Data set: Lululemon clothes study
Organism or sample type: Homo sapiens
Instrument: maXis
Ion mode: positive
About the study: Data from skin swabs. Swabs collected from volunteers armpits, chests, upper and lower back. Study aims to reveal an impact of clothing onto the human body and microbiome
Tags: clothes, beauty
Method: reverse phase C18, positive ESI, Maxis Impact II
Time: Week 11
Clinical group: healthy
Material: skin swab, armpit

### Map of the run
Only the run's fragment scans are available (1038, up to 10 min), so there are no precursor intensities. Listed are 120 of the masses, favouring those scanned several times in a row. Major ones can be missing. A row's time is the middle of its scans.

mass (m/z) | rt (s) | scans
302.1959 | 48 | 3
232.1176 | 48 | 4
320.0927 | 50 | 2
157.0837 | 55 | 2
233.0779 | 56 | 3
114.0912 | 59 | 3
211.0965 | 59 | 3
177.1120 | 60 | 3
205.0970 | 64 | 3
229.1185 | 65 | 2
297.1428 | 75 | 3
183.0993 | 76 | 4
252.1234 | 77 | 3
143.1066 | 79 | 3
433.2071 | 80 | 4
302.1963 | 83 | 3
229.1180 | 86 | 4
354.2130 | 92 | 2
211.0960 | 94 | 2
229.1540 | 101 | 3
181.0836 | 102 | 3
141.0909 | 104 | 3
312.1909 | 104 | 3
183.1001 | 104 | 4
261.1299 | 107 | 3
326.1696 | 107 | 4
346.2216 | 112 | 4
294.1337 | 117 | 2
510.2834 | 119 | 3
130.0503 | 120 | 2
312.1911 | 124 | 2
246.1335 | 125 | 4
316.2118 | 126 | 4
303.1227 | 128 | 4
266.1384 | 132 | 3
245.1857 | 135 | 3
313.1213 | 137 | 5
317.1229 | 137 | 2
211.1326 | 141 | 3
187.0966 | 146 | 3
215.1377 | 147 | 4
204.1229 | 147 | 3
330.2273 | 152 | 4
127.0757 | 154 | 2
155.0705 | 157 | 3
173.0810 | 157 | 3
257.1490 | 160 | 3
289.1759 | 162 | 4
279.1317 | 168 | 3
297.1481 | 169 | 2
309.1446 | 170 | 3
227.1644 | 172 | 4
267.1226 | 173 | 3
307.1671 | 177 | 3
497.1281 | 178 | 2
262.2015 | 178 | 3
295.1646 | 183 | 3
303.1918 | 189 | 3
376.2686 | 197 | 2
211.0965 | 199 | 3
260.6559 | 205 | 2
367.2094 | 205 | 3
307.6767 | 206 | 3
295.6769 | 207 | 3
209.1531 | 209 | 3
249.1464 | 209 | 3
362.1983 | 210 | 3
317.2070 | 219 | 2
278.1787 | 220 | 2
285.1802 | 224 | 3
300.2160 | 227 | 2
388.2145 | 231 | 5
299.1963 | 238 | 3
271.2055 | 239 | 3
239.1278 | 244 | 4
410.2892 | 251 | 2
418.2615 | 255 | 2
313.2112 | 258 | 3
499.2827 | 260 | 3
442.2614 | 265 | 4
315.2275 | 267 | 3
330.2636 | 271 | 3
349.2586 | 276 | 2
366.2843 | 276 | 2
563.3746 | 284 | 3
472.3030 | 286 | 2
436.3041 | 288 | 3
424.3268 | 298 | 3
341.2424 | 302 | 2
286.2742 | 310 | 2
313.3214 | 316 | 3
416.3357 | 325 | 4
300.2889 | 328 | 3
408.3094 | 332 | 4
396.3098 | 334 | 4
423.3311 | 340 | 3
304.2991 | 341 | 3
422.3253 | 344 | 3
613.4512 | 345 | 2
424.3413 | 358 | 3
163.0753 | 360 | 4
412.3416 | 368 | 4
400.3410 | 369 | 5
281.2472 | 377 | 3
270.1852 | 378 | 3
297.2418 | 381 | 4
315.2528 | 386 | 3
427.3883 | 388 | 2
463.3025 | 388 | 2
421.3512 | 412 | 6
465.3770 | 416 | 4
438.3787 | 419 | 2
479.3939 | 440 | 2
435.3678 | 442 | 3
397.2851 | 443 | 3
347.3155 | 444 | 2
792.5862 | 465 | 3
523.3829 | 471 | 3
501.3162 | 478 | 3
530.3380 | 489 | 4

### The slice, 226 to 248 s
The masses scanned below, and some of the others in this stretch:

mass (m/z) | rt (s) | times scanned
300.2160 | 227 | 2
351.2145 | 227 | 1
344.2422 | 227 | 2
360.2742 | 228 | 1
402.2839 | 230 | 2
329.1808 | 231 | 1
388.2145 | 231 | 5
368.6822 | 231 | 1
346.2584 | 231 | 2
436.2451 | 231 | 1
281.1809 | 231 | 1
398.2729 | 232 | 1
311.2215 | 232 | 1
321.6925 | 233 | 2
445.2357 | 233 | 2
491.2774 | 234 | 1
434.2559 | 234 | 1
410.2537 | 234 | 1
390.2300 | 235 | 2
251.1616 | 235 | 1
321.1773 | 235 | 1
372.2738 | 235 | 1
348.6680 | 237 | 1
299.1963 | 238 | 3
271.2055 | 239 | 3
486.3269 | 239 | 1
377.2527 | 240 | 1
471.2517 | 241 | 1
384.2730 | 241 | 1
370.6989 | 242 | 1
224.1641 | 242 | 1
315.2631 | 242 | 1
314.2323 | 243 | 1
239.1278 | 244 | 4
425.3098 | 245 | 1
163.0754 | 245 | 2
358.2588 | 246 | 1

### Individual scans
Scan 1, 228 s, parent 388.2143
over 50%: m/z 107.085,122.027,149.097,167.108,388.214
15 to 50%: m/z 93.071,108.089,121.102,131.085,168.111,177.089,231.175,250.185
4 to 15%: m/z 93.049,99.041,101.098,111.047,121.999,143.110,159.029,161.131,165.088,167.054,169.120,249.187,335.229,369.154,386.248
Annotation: C19H34NO5S+; most likely C19H33NO5S as [M+H]+. No structure assigned. This scan alone may not settle the call. Confidence 0.82.
Peak assignments: 93.071 = C7H9+; 101.098 = C6H13O+; 107.085 = C8H11+; 121.102 = C9H13+; 122.027 = C3H8NO2S+; 131.085 = C10H11+; 149.097 = C10H13O+; 159.029 = C6H7O5+; 167.054 = C9H11OS+; 167.108 = C10H15O2+; 177.089 = C11H13O2+; 231.175 = C16H23O+; 250.185 = C12H28NO2S+; 388.214 = precursor

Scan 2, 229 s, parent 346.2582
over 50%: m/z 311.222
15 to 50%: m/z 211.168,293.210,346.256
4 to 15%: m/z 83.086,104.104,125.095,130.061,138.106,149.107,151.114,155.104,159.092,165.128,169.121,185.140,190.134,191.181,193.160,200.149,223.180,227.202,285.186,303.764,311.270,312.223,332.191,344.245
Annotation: C18H36NO5+; most likely C18H32O5 as [M+NH4]+. No structure assigned. This scan alone may not settle the call. Confidence 0.92.
Peak assignments: 83.086 = C6H11+; 125.095 = C8H13O+; 165.128 = C11H17O+; 169.121 = C10H17O2+; 211.168 = C13H23O2+; 227.202 = C14H27O2+; 293.210 = C18H29O3+ (2 H2O + NH3 lost); 311.222 = C18H31O4+ (H2O + NH3 lost); 346.256 = precursor

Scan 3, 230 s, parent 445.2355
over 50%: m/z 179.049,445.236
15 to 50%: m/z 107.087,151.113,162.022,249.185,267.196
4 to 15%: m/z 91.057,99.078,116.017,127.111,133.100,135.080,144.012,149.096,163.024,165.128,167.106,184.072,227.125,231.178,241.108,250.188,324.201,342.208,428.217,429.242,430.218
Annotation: C21H37N2O6S+; most likely C21H36N2O6S as [M+H]+. No structure assigned. This scan alone may not settle the call. Confidence 0.73.
Peak assignments: 91.057 = C4H11S+; 107.087 = C8H11+; 116.017 = C4H6NOS+; 127.111 = C8H15O+; 133.100 = C10H13+; 135.080 = C9H11O+; 144.012 = C5H6NO2S+; 149.096 = C10H13O+; 151.113 = C10H15O+; 162.022 = C5H8NO3S+; 165.128 = C11H17O+; 167.106 = C10H15O2+; 227.125 = C7H19N2O6+; 231.178 = C13H27OS+; 249.185 = C16H25O2+; 267.196 = C16H27O3+; 324.201 = C18H30NO2S+; 445.236 = precursor

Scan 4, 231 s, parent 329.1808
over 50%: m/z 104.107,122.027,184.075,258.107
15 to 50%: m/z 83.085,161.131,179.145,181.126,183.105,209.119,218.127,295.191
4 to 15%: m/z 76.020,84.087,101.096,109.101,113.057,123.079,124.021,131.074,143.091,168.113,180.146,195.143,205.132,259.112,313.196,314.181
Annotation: Mass differences fit H2S to 295.191. Low-mass fragments fit 104.107 C5H14NO+, 83.085 C6H11+. Often a marker: 104.107 (choline); isomers are possible.

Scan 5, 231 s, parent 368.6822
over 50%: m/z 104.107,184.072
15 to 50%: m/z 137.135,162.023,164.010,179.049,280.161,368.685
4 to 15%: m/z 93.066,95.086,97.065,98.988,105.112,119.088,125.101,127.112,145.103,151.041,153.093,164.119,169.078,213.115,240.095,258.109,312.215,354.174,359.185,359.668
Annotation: Low-mass fragments fit 104.107 C5H14NO+, 95.086 C7H11+. Often a marker: 104.107 (choline); isomers are possible.

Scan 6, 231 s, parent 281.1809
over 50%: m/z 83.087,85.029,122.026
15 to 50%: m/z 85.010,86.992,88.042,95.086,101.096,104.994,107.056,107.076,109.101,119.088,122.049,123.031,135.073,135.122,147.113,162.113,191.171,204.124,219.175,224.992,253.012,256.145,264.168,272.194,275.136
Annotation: Mass differences fit C6H10O4 to 135.122. Low-mass fragments fit 83.087 C6H11+.

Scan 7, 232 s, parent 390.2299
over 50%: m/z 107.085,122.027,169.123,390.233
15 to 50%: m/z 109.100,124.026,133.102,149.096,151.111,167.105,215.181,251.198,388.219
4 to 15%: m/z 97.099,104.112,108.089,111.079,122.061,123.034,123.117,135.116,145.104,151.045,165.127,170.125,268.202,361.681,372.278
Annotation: C19H36NO5S+; most likely C19H35NO5S as [M+H]+. No structure assigned. This scan alone may not settle the call. Confidence 0.76.
Peak assignments: 107.085 = C8H11+; 109.100 = C8H13+; 111.079 = C7H11O+; 122.027 = C3H8NO2S+; 122.061 = C7H8NO+; 123.117 = C9H15+; 124.026 = C2H6NO5+; 133.102 = C10H13+; 135.116 = C10H15+; 145.104 = C8H17S+; 149.096 = C10H13O+; 151.111 = C10H15O+; 165.127 = C11H17O+; 167.105 = C10H15O2+; 169.123 = C10H17O2+; 251.198 = C16H27O2+; 390.233 = precursor

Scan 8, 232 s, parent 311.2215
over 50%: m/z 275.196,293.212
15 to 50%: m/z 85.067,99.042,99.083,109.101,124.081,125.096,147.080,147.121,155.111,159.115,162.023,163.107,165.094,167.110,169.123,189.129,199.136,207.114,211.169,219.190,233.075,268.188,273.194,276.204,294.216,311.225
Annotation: Tentative composition C18H31O4+. Some main peaks are unassigned, so the spectrum may be mixed.

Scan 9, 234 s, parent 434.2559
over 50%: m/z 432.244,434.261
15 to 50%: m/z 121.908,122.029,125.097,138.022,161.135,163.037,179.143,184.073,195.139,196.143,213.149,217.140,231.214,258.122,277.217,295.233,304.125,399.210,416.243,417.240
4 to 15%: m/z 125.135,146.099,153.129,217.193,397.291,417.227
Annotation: Mass differences fit NH3 to 417.227, H2O to 416.243.

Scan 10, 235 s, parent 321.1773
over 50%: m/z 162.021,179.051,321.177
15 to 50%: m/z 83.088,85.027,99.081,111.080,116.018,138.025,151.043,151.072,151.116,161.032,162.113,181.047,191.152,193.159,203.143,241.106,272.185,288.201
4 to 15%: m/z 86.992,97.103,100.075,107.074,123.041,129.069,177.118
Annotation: C15H26N2NaO4+; most likely C15H26N2O4 as [M+Na]+. No structure assigned. Confidence 0.84. Class: Carboxylic acids and derivatives. Another ion of the same compound would help confirm this.
Peak assignments: 97.103 = C7H13+; 99.081 = C6H11O+; 100.075 = C5H10NO+; 111.080 = C7H11O+; 161.032 = C6H6N2NaO2+; 162.113 = C7H16NO3+; 181.047 = C7H10NaO4+; 191.152 = C10H20N2Na+; 193.159 = C13H21O+; 203.143 = C14H19O+; 272.185 = C14H26NO4+ (CNNa lost); 321.177 = precursor

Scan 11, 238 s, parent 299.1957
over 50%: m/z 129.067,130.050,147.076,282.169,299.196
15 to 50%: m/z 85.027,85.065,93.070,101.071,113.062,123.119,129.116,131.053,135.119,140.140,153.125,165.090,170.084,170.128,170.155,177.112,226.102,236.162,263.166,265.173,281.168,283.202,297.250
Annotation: Appears at about the same time as scan 10, and together they fit one molecule, C15H26N2O4, as [M+Na]+ there and [M+H]+ here. So this ion is probably C15H27N2O4+.
Peak assignments: 85.027 = C4H5O2+; 85.065 = C5H9O+; 93.070 = C7H9+; 101.071 = C4H9N2O+; 123.119 = C9H15+; 129.067 = C5H9N2O2+; 130.050 = C5H8NO3+; 135.119 = C10H15+; 147.076 = C5H11N2O3+; 165.090 = C10H13O2+; 170.155 = C10H20NO+; 236.162 = C14H22NO2+ (CH5NO2 lost); 282.169 = C15H24NO4+ (NH3 lost); 299.196 = precursor

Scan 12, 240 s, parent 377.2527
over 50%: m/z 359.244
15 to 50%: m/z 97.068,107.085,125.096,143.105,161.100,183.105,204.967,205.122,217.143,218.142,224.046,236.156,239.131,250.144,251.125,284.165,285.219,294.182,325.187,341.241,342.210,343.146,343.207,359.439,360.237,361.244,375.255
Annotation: Ion formula C19H37O7+; adduct and structure open. This scan alone may not settle the call. Some main peaks are unassigned, so the spectrum may be mixed.

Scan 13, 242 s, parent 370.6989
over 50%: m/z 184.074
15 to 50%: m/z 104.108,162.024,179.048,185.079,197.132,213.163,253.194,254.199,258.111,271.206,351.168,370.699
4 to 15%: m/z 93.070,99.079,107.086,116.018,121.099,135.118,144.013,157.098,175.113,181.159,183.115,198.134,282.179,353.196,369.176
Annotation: Low-mass fragments fit 135.118 C10H15+, 107.086 C8H11+, 104.108 C5H14NO+. Often a marker: 104.108 (choline); isomers are possible.

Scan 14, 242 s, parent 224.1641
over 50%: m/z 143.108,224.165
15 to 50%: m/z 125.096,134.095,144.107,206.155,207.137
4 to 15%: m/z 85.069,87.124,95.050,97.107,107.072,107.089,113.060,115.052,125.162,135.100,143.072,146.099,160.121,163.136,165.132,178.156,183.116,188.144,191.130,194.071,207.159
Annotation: Tentative composition C13H22NO2+. Confidence 0.83.
Peak assignments: 95.050 = C6H7O+; 113.060 = C6H9O2+; 115.052 = C9H7+; 125.096 = C8H13O+ (C5H9NO lost); 134.095 = C9H12N+ (C4H10O2 lost); 143.108 = C8H15O2+ (C5H7N lost); 188.144 = C13H18N+ (2 H2O lost); 206.155 = C13H20NO+ (H2O lost); 207.137 = C13H19O2+ (NH3 lost); 224.165 = precursor

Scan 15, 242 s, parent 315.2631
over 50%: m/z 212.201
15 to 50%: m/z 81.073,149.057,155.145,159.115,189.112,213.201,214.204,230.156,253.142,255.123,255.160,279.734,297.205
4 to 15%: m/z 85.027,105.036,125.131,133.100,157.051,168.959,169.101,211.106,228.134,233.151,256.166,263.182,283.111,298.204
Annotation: Ion formula C17H35N2O3+; adduct and structure open. This scan alone may not settle the call.

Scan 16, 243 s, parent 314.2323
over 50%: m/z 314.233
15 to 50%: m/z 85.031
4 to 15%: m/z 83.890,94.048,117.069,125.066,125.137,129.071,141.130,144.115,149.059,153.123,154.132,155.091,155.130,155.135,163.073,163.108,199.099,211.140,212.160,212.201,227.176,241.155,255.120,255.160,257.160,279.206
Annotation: Tentative composition C17H32NO4+. This scan alone may not settle the call.

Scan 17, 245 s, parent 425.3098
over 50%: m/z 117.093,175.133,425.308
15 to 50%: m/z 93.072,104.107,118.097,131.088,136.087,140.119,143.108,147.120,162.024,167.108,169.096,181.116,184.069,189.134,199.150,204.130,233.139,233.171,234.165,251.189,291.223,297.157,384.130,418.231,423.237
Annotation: Tentatively PPG (7), CC(O)COC(C)COC(C)COC(C)COC(C)COC(C)COC(C)CO (C21H44O8, [M+H]+).

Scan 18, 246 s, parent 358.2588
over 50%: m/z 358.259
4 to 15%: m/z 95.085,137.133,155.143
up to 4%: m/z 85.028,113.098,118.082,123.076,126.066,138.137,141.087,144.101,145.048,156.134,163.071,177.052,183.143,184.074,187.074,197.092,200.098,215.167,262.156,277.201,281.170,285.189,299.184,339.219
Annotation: C19H36NO5+; most likely C19H35NO5 as [M+H]+. No structure assigned. Confidence 0.80.
Peak assignments: 85.028 = C4H5O2+; 95.085 = C7H11+; 113.098 = C7H13O+; 137.133 = C10H17+; 144.101 = C7H14NO2+; 145.048 = C6H9O4+; 155.143 = C10H19O+; 187.074 = C12H11O2+; 277.201 = C14H29O5+ (C5H7N lost); 299.184 = C16H27O5+ (C3H9N lost); 358.259 = precursor

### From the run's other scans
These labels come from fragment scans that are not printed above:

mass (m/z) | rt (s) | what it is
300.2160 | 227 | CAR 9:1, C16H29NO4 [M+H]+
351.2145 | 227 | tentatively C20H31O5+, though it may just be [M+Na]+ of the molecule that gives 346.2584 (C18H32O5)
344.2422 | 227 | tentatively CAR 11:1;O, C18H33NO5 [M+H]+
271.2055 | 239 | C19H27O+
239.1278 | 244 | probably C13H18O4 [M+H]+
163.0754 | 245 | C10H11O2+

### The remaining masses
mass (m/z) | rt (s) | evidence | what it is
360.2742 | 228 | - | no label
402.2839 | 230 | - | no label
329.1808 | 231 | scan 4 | no label
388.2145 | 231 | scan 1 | probably C19H33NO5S [M+H]+
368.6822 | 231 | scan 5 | no label
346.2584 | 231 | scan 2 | probably C18H32O5 [M+NH4]+
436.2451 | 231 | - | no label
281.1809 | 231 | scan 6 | no label
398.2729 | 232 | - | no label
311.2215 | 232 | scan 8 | tentatively C18H31O4+ (the spectrum may be mixed)
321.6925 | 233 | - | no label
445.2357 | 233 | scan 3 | probably C21H36N2O6S [M+H]+
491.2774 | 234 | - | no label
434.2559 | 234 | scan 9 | no label
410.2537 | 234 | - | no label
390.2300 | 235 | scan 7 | probably C19H35NO5S [M+H]+
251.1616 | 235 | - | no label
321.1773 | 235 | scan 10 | probably C15H26N2O4 [M+Na]+
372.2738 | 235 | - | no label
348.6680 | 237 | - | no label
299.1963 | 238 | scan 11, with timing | probably [M+H]+ of the molecule that gives 321.1773 (C15H26N2O4)
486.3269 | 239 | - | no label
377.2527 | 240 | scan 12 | probably C19H37O7+ (the spectrum may be mixed)
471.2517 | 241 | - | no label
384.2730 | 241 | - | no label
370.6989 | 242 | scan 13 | no label
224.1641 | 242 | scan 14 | tentatively C13H22NO2+
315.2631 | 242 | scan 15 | probably C17H35N2O3+
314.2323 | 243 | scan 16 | tentatively C17H32NO4+
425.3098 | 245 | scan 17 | tentatively PPG (7), C21H44O8 [M+H]+, usually a lab contaminant
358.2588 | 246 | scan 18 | probably C19H35NO5 [M+H]+

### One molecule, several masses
- At 235 s, 2 masses probably come from one molecule, C15H26N2O4: 321.1773 [M+Na]+ and 299.1963 [M+H]+.